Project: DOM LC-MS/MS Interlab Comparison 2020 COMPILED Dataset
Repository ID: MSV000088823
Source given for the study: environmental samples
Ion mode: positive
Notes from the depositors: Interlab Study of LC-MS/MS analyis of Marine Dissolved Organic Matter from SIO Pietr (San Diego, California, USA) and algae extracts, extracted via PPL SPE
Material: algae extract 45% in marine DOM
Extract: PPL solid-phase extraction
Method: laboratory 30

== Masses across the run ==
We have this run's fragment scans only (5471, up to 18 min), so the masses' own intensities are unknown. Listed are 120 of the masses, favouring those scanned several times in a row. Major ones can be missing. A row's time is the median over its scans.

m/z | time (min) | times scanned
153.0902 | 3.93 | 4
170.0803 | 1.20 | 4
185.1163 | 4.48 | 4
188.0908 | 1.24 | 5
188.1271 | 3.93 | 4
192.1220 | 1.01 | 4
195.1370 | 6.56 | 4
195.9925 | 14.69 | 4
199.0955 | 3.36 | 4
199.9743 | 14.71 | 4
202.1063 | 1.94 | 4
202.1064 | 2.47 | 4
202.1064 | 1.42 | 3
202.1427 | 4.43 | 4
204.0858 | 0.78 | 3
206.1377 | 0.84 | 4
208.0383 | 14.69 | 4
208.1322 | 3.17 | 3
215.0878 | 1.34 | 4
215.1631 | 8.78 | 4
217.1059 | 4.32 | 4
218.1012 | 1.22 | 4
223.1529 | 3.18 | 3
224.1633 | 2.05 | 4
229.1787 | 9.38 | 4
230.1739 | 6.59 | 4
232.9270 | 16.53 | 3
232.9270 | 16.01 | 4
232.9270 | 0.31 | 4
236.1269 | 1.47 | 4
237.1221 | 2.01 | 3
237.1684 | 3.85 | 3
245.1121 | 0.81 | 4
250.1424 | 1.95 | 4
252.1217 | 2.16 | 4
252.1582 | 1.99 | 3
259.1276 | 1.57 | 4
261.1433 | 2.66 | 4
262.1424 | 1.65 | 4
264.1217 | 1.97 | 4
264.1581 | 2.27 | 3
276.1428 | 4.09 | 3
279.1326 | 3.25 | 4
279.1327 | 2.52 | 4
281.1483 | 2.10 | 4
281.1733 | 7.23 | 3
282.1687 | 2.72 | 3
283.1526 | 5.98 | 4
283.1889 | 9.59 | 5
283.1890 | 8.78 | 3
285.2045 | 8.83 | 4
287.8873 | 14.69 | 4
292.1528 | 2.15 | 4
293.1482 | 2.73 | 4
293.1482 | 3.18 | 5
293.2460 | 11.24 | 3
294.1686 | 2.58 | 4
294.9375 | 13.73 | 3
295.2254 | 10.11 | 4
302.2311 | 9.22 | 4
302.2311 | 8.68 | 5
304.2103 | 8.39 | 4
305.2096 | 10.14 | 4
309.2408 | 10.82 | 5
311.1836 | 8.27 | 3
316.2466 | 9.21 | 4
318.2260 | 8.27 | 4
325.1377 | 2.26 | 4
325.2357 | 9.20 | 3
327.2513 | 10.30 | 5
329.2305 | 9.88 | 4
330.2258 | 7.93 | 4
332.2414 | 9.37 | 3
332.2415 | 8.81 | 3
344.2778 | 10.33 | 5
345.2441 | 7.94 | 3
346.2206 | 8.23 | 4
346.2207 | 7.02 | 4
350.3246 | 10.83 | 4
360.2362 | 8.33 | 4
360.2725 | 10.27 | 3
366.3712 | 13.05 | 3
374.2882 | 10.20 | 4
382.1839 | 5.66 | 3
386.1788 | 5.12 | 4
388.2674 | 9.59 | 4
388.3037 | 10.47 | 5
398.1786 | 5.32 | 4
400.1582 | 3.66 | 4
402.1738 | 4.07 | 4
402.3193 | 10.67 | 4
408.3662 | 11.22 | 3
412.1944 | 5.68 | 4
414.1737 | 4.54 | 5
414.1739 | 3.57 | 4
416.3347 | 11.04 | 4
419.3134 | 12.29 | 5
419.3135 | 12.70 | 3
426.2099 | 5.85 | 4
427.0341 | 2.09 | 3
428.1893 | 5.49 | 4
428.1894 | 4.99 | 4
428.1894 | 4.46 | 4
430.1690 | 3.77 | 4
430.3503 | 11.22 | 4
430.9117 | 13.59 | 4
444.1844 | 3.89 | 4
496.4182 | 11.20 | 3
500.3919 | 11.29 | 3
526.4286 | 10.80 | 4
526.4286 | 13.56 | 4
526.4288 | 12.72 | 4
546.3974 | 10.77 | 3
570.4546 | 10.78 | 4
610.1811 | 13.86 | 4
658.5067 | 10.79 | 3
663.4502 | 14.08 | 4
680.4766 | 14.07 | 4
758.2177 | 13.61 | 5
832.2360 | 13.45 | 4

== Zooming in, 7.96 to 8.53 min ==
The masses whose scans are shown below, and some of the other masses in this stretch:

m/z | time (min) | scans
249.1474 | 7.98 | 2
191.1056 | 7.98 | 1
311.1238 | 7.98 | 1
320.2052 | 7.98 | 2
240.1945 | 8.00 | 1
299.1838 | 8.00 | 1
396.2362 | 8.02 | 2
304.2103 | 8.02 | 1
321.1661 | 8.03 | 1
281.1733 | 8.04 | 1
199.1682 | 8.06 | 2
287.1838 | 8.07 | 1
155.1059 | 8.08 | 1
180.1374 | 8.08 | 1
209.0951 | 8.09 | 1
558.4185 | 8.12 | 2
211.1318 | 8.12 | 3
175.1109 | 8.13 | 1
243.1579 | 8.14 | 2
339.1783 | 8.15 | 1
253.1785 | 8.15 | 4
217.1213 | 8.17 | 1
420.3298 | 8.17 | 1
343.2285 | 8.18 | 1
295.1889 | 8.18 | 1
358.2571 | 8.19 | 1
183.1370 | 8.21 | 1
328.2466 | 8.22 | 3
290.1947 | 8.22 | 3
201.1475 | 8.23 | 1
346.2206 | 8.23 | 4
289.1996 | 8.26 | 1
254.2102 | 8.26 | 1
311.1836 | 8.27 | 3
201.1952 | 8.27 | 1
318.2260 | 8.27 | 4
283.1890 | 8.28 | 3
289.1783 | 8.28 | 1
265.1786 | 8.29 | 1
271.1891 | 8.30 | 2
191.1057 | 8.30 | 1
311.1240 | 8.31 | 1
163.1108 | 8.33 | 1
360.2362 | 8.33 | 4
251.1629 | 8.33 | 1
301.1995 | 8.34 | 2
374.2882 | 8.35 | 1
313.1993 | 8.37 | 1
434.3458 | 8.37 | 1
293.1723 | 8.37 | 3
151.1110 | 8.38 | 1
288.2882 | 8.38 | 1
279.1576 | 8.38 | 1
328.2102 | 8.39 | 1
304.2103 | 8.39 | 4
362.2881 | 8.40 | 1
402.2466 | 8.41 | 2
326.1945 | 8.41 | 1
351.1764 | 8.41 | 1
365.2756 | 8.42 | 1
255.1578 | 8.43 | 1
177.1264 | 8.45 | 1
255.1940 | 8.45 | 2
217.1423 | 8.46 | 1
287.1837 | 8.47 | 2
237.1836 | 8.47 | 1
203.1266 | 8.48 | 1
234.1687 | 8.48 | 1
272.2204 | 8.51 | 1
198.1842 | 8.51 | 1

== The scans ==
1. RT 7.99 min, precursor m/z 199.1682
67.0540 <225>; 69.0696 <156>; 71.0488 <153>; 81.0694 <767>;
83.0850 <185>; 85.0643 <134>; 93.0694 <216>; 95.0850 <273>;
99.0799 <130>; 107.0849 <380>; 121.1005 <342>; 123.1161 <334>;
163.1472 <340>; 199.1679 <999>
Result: The ion is C12H23O2+. Confidence 1.00.
Peak assignments:
- 67.0540 C5H7+
- 69.0696 C5H9+
- 71.0488 C4H7O+
- 81.0694 C6H9+
- 83.0850 C6H11+
- 85.0643 C5H9O+
- 93.0694 C7H9+
- 95.0850 C7H11+
- 99.0799 C6H11O+
- 107.0849 C8H11+
- 121.1005 C9H13+
- 123.1161 C9H15+ (C3H8O2 lost)
- 163.1472 C12H19+ (2 H2O lost)
- 199.1679 precursor

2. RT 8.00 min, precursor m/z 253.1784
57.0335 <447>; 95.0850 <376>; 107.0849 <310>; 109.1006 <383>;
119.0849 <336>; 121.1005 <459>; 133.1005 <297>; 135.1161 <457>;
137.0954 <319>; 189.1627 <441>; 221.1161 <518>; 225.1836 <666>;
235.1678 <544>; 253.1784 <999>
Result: The ion is C15H25O3+. Confidence 1.00.
Peak assignments:
- 57.0335 C3H5O+
- 95.0850 C7H11+
- 107.0849 C8H11+
- 109.1006 C8H13+
- 119.0849 C9H11+
- 121.1005 C9H13+
- 133.1005 C10H13+
- 135.1161 C10H15+
- 137.0954 C9H13O+
- 189.1627 C14H21+ (CH2O2 + H2O lost)
- 225.1836 C14H25O2+ (CO lost)
- 235.1678 C15H23O2+ (H2O lost)
- 253.1784 precursor

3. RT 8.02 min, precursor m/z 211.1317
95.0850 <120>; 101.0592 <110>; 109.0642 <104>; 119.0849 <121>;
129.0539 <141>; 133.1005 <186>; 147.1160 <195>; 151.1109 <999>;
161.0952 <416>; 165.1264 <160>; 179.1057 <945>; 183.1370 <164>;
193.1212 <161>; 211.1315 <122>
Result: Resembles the [M+H]+ spectrum of Methyl jasmonate (CCC=CCC1C(=O)CCC1CC(=O)OC, m/z 225.1485); the precursor differs by -CH2. 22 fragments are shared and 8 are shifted. Likely C12H18O3, observed as [M+H]+. Reads as one CH2 fewer (demethylated form or lower homolog). The link is tentative.
Peak assignments:
- 95.0850 C7H11+
- 109.0642 C7H9O+
- 119.0849 C9H11+ (C3H8O3 lost)
- 133.1005 C10H13+ (C2H6O3 lost)
- 147.1160 C11H15+ (CH2O2 + H2O lost)
- 151.1109 C10H15O+ (C2H4O2 lost)
- 161.0952 C11H13O+
- 165.1264 C11H17O+ (CH2O2 lost)
- 179.1057 C11H15O2+ (CH4O lost)
- 193.1212 C12H17O2+ (H2O lost)
- 211.1315 precursor

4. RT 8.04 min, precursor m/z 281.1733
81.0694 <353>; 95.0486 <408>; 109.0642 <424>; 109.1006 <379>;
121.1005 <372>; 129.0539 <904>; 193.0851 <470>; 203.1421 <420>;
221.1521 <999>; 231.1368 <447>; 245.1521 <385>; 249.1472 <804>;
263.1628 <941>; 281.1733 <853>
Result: The ion is C16H25O4+. Confidence 1.00.
Peak assignments:
- 81.0694 C6H9+
- 95.0486 C6H7O+
- 109.0642 C7H9O+
- 109.1006 C8H13+
- 121.1005 C9H13+
- 129.0539 C6H9O3+
- 193.0851 C11H13O3+ (C5H12O lost)
- 203.1421 C14H19O+ (C2H6O3 lost)
- 221.1521 C14H21O2+ (C2H4O2 lost)
- 231.1368 C15H19O2+
- 245.1521 C16H21O2+ (2 H2O lost)
- 249.1472 C15H21O3+ (CH4O lost)
- 263.1628 C16H23O3+ (H2O lost)
- 281.1733 precursor

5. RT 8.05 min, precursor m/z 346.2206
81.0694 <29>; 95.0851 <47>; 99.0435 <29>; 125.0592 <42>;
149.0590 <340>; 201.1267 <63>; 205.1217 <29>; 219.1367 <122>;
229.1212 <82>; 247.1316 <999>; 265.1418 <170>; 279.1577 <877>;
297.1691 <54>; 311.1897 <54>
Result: Likely formula C17H28O6 ([M+NH4]+, ion C17H32NO6+). Confidence 0.99.
Peak assignments:
- 95.0851 C7H11+
- 125.0592 C7H9O2+
- 149.0590 C9H9O2+
- 201.1267 C14H17O+
- 219.1367 C14H19O2+
- 229.1212 C15H17O2+
- 247.1316 C15H19O3+
- 265.1418 C15H21O4+
- 279.1577 C16H23O4+
- 297.1691 C16H25O5+

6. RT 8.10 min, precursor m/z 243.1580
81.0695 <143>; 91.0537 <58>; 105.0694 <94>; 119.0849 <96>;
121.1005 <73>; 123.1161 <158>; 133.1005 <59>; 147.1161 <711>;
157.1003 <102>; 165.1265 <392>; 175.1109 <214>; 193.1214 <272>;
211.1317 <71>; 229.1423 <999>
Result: Tentatively the lipid FA 12:2;O2 methyl ester (C13H22O4, [M+H]+). Confidence 0.55.
Peak assignments:
- 81.0695 C6H9+
- 91.0537 C7H7+
- 105.0694 C8H9+
- 119.0849 C9H11+
- 121.1005 C9H13+
- 123.1161 C9H15+
- 133.1005 C10H13+
- 147.1161 C11H15+
- 157.1003 C12H13+
- 165.1265 C11H17O+ (C2H6O3 lost)
- 175.1109 C12H15O+
- 193.1214 C12H17O2+
- 211.1317 C12H19O3+ (CH4O lost)
- 229.1423 C12H21O4+ (CH2 lost)

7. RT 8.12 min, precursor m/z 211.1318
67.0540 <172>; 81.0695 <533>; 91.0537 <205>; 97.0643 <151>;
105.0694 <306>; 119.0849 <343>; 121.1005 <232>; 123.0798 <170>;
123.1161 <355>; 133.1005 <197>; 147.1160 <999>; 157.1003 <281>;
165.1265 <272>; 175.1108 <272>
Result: Tentatively the lipid FA 12:2;O2 (C12H20O4, [M+H-H2O]+). Confidence 0.51.
Peak assignments:
- 67.0540 C5H7+
- 81.0695 C6H9+
- 91.0537 C7H7+
- 97.0643 C6H9O+
- 105.0694 C8H9+
- 119.0849 C9H11+ (C3H8O3 lost)
- 121.1005 C9H13+ (C3H6O3 lost)
- 123.0798 C8H11O+ (C4H8O2 lost)
- 123.1161 C9H15+ (C3H4O3 lost)
- 133.1005 C10H13+ (C2H6O3 lost)
- 147.1160 C11H15+ (CH2O2 + H2O lost)
- 157.1003 C12H13+ (3 H2O lost)
- 165.1265 C11H17O+ (CH2O2 lost)
- 175.1108 C12H15O+ (2 H2O lost)

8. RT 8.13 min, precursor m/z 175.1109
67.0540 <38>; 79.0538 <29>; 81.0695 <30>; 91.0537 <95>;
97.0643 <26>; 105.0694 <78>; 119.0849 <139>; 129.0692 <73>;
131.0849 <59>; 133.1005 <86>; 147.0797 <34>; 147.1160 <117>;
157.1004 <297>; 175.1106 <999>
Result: The ion is C12H15O+. Possibly formed in the source. Confidence 1.00.
Peak assignments:
- 67.0540 C5H7+
- 79.0538 C6H7+ (C6H8O lost)
- 81.0695 C6H9+ (C6H6O lost)
- 91.0537 C7H7+ (C5H8O lost)
- 97.0643 C6H9O+ (C6H6 lost)
- 105.0694 C8H9+ (C4H6O lost)
- 119.0849 C9H11+ (C3H4O lost)
- 129.0692 C10H9+ (C2H6O lost)
- 131.0849 C10H11+ (C2H4O lost)
- 133.1005 C10H13+ (C2H2O lost)
- 147.0797 C10H11O+ (C2H4 lost)
- 147.1160 C11H15+ (CO lost)
- 157.1004 C12H13+ (H2O lost)
- 175.1106 precursor

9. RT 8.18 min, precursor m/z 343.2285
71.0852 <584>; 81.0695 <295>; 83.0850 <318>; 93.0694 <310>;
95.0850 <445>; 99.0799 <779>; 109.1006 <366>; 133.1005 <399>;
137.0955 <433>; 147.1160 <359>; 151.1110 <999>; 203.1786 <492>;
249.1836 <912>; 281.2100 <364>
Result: Ranked ion formulas (unconfirmed): C19H35O3S+, score 0.59. Assuming C19H35O3S+: peaks explained: 281.2100 C17H29O3+, 249.1836 C16H25O2+, 203.1786 C15H23+, 151.1110 C10H15O+, 147.1160 C11H15+, 137.0955 C9H13O+, 133.1005 C10H13+, 109.1006 C8H13+, 99.0799 C6H11O+, 95.0850 C7H11+, 93.0694 C7H9+, 83.0850 C6H11+, 81.0695 C6H9+, 71.0852 C5H11+. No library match.

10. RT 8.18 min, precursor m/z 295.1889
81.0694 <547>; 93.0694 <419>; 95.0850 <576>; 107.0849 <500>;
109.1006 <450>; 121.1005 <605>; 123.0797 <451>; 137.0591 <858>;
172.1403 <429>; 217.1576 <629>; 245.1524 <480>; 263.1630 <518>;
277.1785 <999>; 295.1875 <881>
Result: Likely formula C17H26O4 ([M+H]+, ion C17H27O4+). Confidence 0.83.
Peak assignments:
- 81.0694 C6H9+
- 93.0694 C7H9+
- 95.0850 C7H11+
- 107.0849 C8H11+
- 109.1006 C8H13+
- 121.1005 C9H13+
- 123.0797 C8H11O+
- 137.0591 C8H9O2+
- 217.1576 C15H21O+ (C2H6O3 lost)
- 245.1524 C16H21O2+
- 263.1630 C16H23O3+ (CH4O lost)
- 277.1785 C17H25O3+ (H2O lost)
- 295.1875 precursor

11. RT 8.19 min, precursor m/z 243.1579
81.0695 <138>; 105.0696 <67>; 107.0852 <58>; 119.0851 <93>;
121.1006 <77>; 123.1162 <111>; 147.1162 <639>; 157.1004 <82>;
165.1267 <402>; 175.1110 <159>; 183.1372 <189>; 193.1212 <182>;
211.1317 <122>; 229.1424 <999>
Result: Tentatively the lipid FA 12:2;O2 methyl ester (C13H22O4, [M+H]+). Confidence 0.55.
Peak assignments:
- 81.0695 C6H9+
- 105.0696 C8H9+
- 107.0852 C8H11+
- 119.0851 C9H11+
- 121.1006 C9H13+
- 123.1162 C9H15+
- 147.1162 C11H15+
- 157.1004 C12H13+
- 165.1267 C11H17O+ (C2H6O3 lost)
- 175.1110 C12H15O+
- 183.1372 C11H19O2+ (C2H4O2 lost)
- 193.1212 C12H17O2+
- 211.1317 C12H19O3+ (CH4O lost)
- 229.1424 C12H21O4+ (CH2 lost)

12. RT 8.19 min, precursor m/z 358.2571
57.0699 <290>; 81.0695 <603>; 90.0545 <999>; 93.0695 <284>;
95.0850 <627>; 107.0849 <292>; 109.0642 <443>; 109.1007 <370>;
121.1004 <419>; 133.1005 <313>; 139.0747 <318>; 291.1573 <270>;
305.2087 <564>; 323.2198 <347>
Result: Best ion formula, uncertain: C19H36NO5+. Confidence 0.66.
Peak assignments:
- 57.0699 C4H9+
- 81.0695 C6H9+
- 90.0545 C3H8NO2+
- 93.0695 C7H9+
- 95.0850 C7H11+
- 107.0849 C8H11+
- 109.0642 C7H9O+
- 109.1007 C8H13+
- 121.1004 C9H13+
- 133.1005 C10H13+
- 139.0747 C8H11O2+
- 305.2087 C19H29O3+ (2 H2O + NH3 lost)
- 323.2198 C19H31O4+ (H2O + NH3 lost)

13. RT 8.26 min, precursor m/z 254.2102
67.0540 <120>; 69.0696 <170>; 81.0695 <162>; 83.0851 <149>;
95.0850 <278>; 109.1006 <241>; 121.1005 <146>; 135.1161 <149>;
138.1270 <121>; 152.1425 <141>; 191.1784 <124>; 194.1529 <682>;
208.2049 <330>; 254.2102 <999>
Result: The ion is C15H28NO2+. Confidence 0.97.
Peak assignments:
- 67.0540 C5H7+
- 69.0696 C5H9+
- 81.0695 C6H9+
- 83.0851 C6H11+
- 95.0850 C7H11+
- 109.1006 C8H13+
- 121.1005 C9H13+
- 135.1161 C10H15+
- 138.1270 C9H16N+
- 152.1425 C10H18N+
- 191.1784 C14H23+ (CH5NO2 lost)
- 194.1529 C12H20NO+ (C3H8O lost)
- 208.2049 C14H26N+ (CH2O2 lost)
- 254.2102 precursor

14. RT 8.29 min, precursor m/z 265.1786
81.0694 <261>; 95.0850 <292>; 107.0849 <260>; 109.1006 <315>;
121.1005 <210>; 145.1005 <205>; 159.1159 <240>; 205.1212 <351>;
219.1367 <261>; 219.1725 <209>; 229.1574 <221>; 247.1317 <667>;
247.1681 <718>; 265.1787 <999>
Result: The ion is C16H25O3+. Confidence 0.99.
Peak assignments:
- 81.0694 C6H9+
- 95.0850 C7H11+
- 107.0849 C8H11+
- 109.1006 C8H13+
- 121.1005 C9H13+
- 145.1005 C11H13+
- 159.1159 C12H15+
- 205.1212 C13H17O2+ (C3H8O lost)
- 219.1367 C14H19O2+ (C2H6O lost)
- 219.1725 C15H23O+ (CH2O2 lost)
- 229.1574 C16H21O+ (2 H2O lost)
- 247.1681 C16H23O2+ (H2O lost)
- 265.1787 precursor

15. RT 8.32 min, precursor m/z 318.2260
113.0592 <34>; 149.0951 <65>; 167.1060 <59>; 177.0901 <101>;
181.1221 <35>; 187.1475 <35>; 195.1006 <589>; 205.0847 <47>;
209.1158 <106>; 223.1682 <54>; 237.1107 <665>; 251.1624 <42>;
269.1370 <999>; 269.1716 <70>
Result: The ion is C16H32NO5+. A better scan would help confirm this. Some main peaks are unassigned, so the spectrum may be mixed.

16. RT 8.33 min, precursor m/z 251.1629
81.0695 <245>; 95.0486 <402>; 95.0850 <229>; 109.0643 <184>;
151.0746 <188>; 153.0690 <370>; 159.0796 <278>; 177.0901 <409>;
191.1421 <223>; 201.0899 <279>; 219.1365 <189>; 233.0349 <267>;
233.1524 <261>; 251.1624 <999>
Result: The ion is C15H23O3+. Confidence 1.00.
Peak assignments:
- 81.0695 C6H9+
- 95.0486 C6H7O+
- 95.0850 C7H11+
- 109.0643 C7H9O+
- 151.0746 C9H11O2+
- 153.0690 C12H9+
- 177.0901 C11H13O2+ (C4H10O lost)
- 191.1421 C13H19O+ (C2H4O2 lost)
- 219.1365 C14H19O2+ (CH4O lost)
- 233.1524 C15H21O2+ (H2O lost)
- 251.1624 precursor

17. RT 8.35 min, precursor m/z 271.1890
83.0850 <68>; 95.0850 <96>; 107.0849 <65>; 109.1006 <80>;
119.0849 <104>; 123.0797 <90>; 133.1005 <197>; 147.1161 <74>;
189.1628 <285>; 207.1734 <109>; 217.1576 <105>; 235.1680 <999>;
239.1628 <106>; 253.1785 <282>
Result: Tentatively the lipid FA 15:2;O2 (C15H26O4, [M+H]+). Confidence 0.67.
Peak assignments:
- 83.0850 C6H11+
- 95.0850 C7H11+
- 107.0849 C8H11+
- 109.1006 C8H13+
- 119.0849 C9H11+
- 123.0797 C8H11O+
- 133.1005 C10H13+
- 147.1161 C11H15+
- 189.1628 C14H21+
- 207.1734 C14H23O+ (CH2O2 + H2O lost)
- 217.1576 C15H21O+ (3 H2O lost)
- 235.1680 C15H23O2+ (2 H2O lost)
- 239.1628 C14H23O3+ (CH4O lost)
- 253.1785 C15H25O3+ (H2O lost)

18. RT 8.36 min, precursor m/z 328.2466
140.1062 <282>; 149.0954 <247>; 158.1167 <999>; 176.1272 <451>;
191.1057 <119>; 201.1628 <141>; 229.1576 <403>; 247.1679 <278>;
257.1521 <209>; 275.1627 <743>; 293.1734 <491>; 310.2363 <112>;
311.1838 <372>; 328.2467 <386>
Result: Likely CC(C)CC1NC(=O)CCCCCCCC(C)OC(=O)CC1O or a close isomer (C18H33NO4, [M+H]+). Confidence 0.73.
Peak assignments:
- 140.1062 C8H14NO+
- 149.0954 C10H13O+
- 158.1167 C8H16NO2+
- 176.1272 C8H18NO3+
- 201.1628 C15H21+
- 229.1576 C16H21O+
- 247.1679 C16H23O2+
- 310.2363 C18H32NO3+ (H2O lost)
- 328.2467 precursor

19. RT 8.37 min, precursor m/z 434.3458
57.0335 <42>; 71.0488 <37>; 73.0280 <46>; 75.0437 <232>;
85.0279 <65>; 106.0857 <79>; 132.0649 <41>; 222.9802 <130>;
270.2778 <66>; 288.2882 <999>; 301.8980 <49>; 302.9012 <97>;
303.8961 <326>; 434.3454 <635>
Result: The ion is C23H48NO6+. Confidence 0.96.
Peak assignments:
- 57.0335 C3H5O+
- 73.0280 C3H5O2+
- 75.0437 C3H7O2+
- 85.0279 C4H5O2+
- 106.0857 C4H12NO2+
- 132.0649 C5H10NO3+
- 270.2778 C17H36NO+
- 288.2882 C17H38NO2+
- 434.3454 precursor

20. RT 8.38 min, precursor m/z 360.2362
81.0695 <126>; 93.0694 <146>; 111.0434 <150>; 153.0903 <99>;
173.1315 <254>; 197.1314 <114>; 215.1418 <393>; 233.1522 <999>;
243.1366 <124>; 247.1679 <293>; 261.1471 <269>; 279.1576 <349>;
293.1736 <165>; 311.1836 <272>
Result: The ion is C18H34NO6+. Confidence 1.00.
Peak assignments:
- 81.0695 C6H9+
- 93.0694 C7H9+
- 111.0434 C6H7O2+
- 153.0903 C9H13O2+
- 173.1315 C13H17+
- 197.1314 C15H17+
- 215.1418 C15H19O+
- 233.1522 C15H21O2+
- 243.1366 C16H19O2+
- 247.1679 C16H23O2+
- 261.1471 C16H21O3+
- 279.1576 C16H23O4+
- 293.1736 C17H25O4+
- 311.1836 C17H27O5+

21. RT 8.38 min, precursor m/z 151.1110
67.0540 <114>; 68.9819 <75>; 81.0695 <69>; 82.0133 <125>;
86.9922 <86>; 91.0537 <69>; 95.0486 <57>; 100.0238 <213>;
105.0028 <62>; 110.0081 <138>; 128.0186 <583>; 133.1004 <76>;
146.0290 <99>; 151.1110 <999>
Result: The ion is C10H15O+.

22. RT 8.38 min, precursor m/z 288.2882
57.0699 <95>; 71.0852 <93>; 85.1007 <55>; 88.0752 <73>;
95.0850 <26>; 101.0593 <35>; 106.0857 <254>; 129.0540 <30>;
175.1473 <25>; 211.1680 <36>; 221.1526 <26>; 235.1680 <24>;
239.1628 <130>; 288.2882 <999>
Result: The ion is C17H38NO2+. Confidence 0.99.
Peak assignments:
- 57.0699 C4H9+
- 71.0852 C5H11+
- 85.1007 C6H13+
- 95.0850 C7H11+
- 101.0593 C5H9O2+
- 288.2882 precursor

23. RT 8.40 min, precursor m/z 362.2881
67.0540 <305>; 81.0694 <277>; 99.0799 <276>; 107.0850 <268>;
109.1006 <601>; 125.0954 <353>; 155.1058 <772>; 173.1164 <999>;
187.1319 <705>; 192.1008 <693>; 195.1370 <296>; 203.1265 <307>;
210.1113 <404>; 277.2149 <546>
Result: Probably FA 19:1;O3, C19H36O5, as [M+NH4]+. Confidence 0.75.
Peak assignments:
- 67.0540 C5H7+
- 81.0694 C6H9+
- 99.0799 C6H11O+
- 107.0850 C8H11+
- 109.1006 C8H13+
- 125.0954 C8H13O+
- 155.1058 C9H15O2+
- 173.1164 C9H17O3+
- 187.1319 C10H19O3+
- 195.1370 C12H19O2+
- 203.1265 C10H19O4+
- 277.2149 C18H29O2+

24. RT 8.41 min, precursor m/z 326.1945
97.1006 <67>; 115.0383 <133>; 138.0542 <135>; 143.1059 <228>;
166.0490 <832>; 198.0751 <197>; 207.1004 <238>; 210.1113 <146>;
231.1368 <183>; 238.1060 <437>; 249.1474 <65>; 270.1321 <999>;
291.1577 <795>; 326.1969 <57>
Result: The ion is C17H28NO5+. Confidence 0.99.
Peak assignments:
- 97.1006 C7H13+
- 115.0383 C5H7O3+
- 138.0542 C7H8NO2+
- 143.1059 C8H15O2+
- 166.0490 C8H8NO3+
- 198.0751 C9H12NO4+
- 207.1004 C12H15O3+
- 210.1113 C11H16NO3+
- 231.1368 C15H19O2+
- 238.1060 C12H16NO4+ (C5H12O lost)
- 249.1474 C15H21O3+ (C2H7NO2 lost)
- 270.1321 C13H20NO5+ (C4H8 lost)
- 291.1577 C17H23O4+ (H2O + NH3 lost)
- 326.1969 precursor

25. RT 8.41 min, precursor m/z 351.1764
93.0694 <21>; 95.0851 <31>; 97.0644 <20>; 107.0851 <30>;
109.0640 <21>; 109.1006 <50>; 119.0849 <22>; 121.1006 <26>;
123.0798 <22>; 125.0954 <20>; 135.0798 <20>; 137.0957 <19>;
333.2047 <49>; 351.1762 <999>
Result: Best ion formula, uncertain: C17H28NaO6+. Confidence 0.57.
Peak assignments:
- 93.0694 C7H9+
- 95.0851 C7H11+
- 97.0644 C6H9O+
- 107.0851 C8H11+
- 109.0640 C7H9O+
- 109.1006 C8H13+
- 119.0849 C9H11+
- 121.1006 C9H13+
- 123.0798 C8H11O+
- 125.0954 C8H13O+
- 135.0798 C9H11O+
- 137.0957 C9H13O+
- 351.1762 precursor

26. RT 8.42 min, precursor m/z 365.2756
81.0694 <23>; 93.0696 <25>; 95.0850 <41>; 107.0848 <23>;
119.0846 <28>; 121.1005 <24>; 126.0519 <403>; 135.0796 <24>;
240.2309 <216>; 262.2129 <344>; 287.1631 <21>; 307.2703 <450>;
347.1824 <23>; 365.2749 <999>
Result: Likely Lauramidopropyl betaine, CCCCCCCCCCCC(=O)NCCC[N+](C)(C)CC(=O)[O-] or a close isomer (C19H38N2O3, [M+Na]+). Confidence 0.90. Likely class: Carboxylic acids and derivatives.
Peak assignments:
- 81.0694 C6H9+
- 93.0696 C7H9+
- 95.0850 C7H11+
- 107.0848 C8H11+
- 119.0846 C9H11+
- 121.1005 C9H13+
- 126.0519 C4H9NNaO2+
- 135.0796 C9H11O+
- 240.2309 C15H30NO+
- 262.2129 C15H29NNaO+
- 307.2703 C17H36N2NaO+ (C2H2O2 lost)
- 365.2749 precursor

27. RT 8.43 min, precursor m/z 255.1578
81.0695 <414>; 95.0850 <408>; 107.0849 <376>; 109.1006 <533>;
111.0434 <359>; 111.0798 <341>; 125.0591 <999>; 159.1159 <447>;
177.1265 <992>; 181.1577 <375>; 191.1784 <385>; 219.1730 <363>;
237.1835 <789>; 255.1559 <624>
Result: Precursor loses C2H2O3 to 181.1577, C6H10O4 to 109.1006. Low-mass fragments fit 125.0591 C7H9O2+, 111.0798 C7H11O+, 111.0434 C6H7O2+, 109.1006 C8H13+, 107.0849 C8H11+, 95.0850 C7H11+, 81.0695 C6H9+. No confident formula. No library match.

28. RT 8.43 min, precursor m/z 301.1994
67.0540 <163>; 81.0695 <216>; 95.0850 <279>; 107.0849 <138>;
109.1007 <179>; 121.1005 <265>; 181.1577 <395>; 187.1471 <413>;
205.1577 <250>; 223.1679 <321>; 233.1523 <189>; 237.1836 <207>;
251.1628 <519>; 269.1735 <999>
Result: Likely formula C16H28O5 ([M+H]+, ion C16H29O5+). Confidence 1.00.
Peak assignments:
- 67.0540 C5H7+
- 81.0695 C6H9+
- 95.0850 C7H11+
- 107.0849 C8H11+
- 109.1007 C8H13+
- 121.1005 C9H13+
- 181.1577 C12H21O+
- 187.1471 C14H19+
- 205.1577 C14H21O+
- 223.1679 C14H23O2+ (C2H6O3 lost)
- 233.1523 C15H21O2+
- 237.1836 C15H25O2+ (CH2O2 + H2O lost)
- 251.1628 C15H23O3+
- 269.1735 C15H25O4+ (CH4O lost)

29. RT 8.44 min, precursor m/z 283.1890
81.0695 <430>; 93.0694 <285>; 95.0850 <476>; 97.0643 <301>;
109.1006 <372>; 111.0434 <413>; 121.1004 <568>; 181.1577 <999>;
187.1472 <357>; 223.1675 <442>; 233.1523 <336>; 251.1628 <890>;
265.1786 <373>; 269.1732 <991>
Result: The ion is C16H27O4+. Confidence 0.97.
Peak assignments:
- 81.0695 C6H9+
- 93.0694 C7H9+
- 95.0850 C7H11+
- 97.0643 C6H9O+
- 109.1006 C8H13+
- 111.0434 C6H7O2+
- 121.1004 C9H13+
- 181.1577 C12H21O+
- 187.1472 C14H19+
- 223.1675 C14H23O2+ (C2H4O2 lost)
- 233.1523 C15H21O2+
- 251.1628 C15H23O3+ (CH4O lost)
- 265.1786 C16H25O3+ (H2O lost)
- 269.1732 C15H25O4+ (CH2 lost)

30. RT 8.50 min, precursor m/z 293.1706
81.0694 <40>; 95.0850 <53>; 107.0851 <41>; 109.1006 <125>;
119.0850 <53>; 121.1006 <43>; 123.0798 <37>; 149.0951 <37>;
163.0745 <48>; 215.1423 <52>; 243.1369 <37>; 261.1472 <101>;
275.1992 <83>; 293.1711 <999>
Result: Likely formula C15H26O4 ([M+Na]+, ion C15H26NaO4+). This ion alone may not settle the call. Confidence 0.88.
Peak assignments:
- 81.0694 C6H9+
- 95.0850 C7H11+
- 107.0851 C8H11+
- 109.1006 C8H13+
- 119.0850 C9H11+
- 121.1006 C9H13+
- 123.0798 C8H11O+
- 149.0951 C10H13O+
- 215.1423 C15H19O+
- 293.1711 precursor

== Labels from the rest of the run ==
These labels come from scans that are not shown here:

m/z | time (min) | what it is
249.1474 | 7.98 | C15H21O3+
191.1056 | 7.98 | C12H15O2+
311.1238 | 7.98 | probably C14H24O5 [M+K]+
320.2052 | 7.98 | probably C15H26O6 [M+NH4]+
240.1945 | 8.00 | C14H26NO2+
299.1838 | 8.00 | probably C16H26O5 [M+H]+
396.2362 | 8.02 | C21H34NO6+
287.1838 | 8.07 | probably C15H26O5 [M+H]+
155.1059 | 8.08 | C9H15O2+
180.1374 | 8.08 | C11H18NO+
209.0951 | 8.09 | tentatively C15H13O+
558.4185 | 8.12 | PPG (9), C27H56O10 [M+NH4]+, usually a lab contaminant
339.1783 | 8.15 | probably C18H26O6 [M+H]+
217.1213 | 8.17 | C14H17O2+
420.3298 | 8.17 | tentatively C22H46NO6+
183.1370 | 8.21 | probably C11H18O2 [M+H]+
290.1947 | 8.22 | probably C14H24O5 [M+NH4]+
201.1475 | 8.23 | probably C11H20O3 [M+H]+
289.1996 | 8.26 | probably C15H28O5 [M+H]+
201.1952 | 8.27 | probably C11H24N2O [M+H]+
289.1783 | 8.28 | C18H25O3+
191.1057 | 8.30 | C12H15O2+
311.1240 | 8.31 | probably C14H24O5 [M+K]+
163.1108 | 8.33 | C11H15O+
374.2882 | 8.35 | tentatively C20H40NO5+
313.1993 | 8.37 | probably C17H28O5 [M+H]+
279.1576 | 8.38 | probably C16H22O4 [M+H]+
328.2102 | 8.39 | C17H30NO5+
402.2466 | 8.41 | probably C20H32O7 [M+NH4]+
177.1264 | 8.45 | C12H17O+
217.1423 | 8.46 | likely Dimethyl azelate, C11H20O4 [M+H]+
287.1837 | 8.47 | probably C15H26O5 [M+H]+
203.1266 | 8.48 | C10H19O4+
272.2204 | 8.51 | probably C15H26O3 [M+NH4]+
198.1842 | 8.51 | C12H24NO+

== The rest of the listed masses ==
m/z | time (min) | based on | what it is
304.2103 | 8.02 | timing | probably [M+NH4]+ of the molecule that gives 287.1838 (C15H26O5)
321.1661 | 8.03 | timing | probably [M+Na]+ of the molecule that gives 299.1838 (C16H26O5)
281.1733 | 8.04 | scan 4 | C16H25O4+
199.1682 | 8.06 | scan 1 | C12H23O2+
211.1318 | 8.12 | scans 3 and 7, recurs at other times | tentatively FA 12:2;O2, C12H20O4 [M+H-H2O]+ (perhaps background, or a peak's tail)
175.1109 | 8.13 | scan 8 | C12H15O+
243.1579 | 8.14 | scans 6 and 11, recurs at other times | tentatively FA 12:2;O2 methyl ester, C13H22O4 [M+H]+ (perhaps background, or a peak's tail)
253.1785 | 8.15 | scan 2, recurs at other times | C15H25O3+ (perhaps background, or a peak's tail)
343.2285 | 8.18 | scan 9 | unassigned
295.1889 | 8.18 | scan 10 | probably C17H26O4 [M+H]+
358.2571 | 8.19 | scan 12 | tentatively C19H36NO5+
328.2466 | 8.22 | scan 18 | likely CC(C)CC1NC(=O)CCCCCCCC(C)OC(=O)CC1O or an isomer, C18H33NO4 [M+H]+
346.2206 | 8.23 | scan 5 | probably C17H28O6 [M+NH4]+
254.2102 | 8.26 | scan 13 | C15H28NO2+
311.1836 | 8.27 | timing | probably [M+H-H2O]+ of the molecule that gives 346.2206 (C17H28O6)
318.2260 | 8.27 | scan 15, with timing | probably [M+NH4]+ of the molecule that gives 301.1995 (C16H28O5)
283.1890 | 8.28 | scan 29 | C16H27O4+
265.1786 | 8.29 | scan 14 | C16H25O3+
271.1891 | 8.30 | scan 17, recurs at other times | tentatively FA 15:2;O2, C15H26O4 [M+H]+ (perhaps background, or a peak's tail)
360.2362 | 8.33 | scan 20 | C18H34NO6+
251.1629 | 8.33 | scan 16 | C15H23O3+
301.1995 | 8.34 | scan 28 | probably C16H28O5 [M+H]+
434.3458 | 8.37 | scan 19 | C23H48NO6+
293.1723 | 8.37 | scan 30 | probably C15H26O4 [M+Na]+
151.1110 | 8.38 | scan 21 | probably C10H15O+
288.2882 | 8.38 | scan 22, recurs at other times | C17H38NO2+ (perhaps background, or a peak's tail)
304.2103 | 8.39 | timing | probably [M+NH4]+ of the molecule that gives 287.1837 (C15H26O5)
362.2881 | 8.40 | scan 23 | likely FA 19:1;O3, C19H36O5 [M+NH4]+
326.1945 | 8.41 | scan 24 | C17H28NO5+
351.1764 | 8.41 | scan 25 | tentatively C17H28NaO6+
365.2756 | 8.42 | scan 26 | likely Lauramidopropyl betaine or an isomer, C19H38N2O3 [M+Na]+, usually a lab contaminant
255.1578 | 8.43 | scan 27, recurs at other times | unassigned (perhaps background, or a peak's tail)
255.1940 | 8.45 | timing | probably [M+H]+ of the molecule that gives 272.2204 (C15H26O3)
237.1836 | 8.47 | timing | probably [M+H-H2O]+ of the molecule that gives 272.2204 (C15H26O3)
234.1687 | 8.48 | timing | probably [M+NH4]+ of the molecule that gives 217.1423 (likely Dimethyl azelate)

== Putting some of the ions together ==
- At 8.00 min, 2 masses probably come from one molecule, C16H26O5: 299.1838 [M+H]+ and 321.1661 [M+Na]+.
- At 8.07 min, 2 masses probably come from one molecule, C15H26O5: 287.1838 [M+H]+ and 304.2103 [M+NH4]+.
- At 8.23 min, 2 masses probably come from one molecule, C17H28O6: 346.2206 [M+NH4]+ and 311.1836 [M+H-H2O]+.
- At 8.34 min, 2 masses probably come from one molecule, C16H28O5: 301.1995 [M+H]+ and 318.2260 [M+NH4]+.
- At 8.46 min, 2 masses probably come from one molecule, likely Dimethyl azelate (C11H20O4): 217.1423 [M+H]+ and 234.1687 [M+NH4]+.
- At 8.47 min, 2 masses probably come from one molecule, C15H26O5: 287.1837 [M+H]+ and 304.2103 [M+NH4]+.
- At 8.51 min, 3 masses probably come from one molecule, C15H26O3: 272.2204 [M+NH4]+, 255.1940 [M+H]+ and 237.1836 [M+H-H2O]+.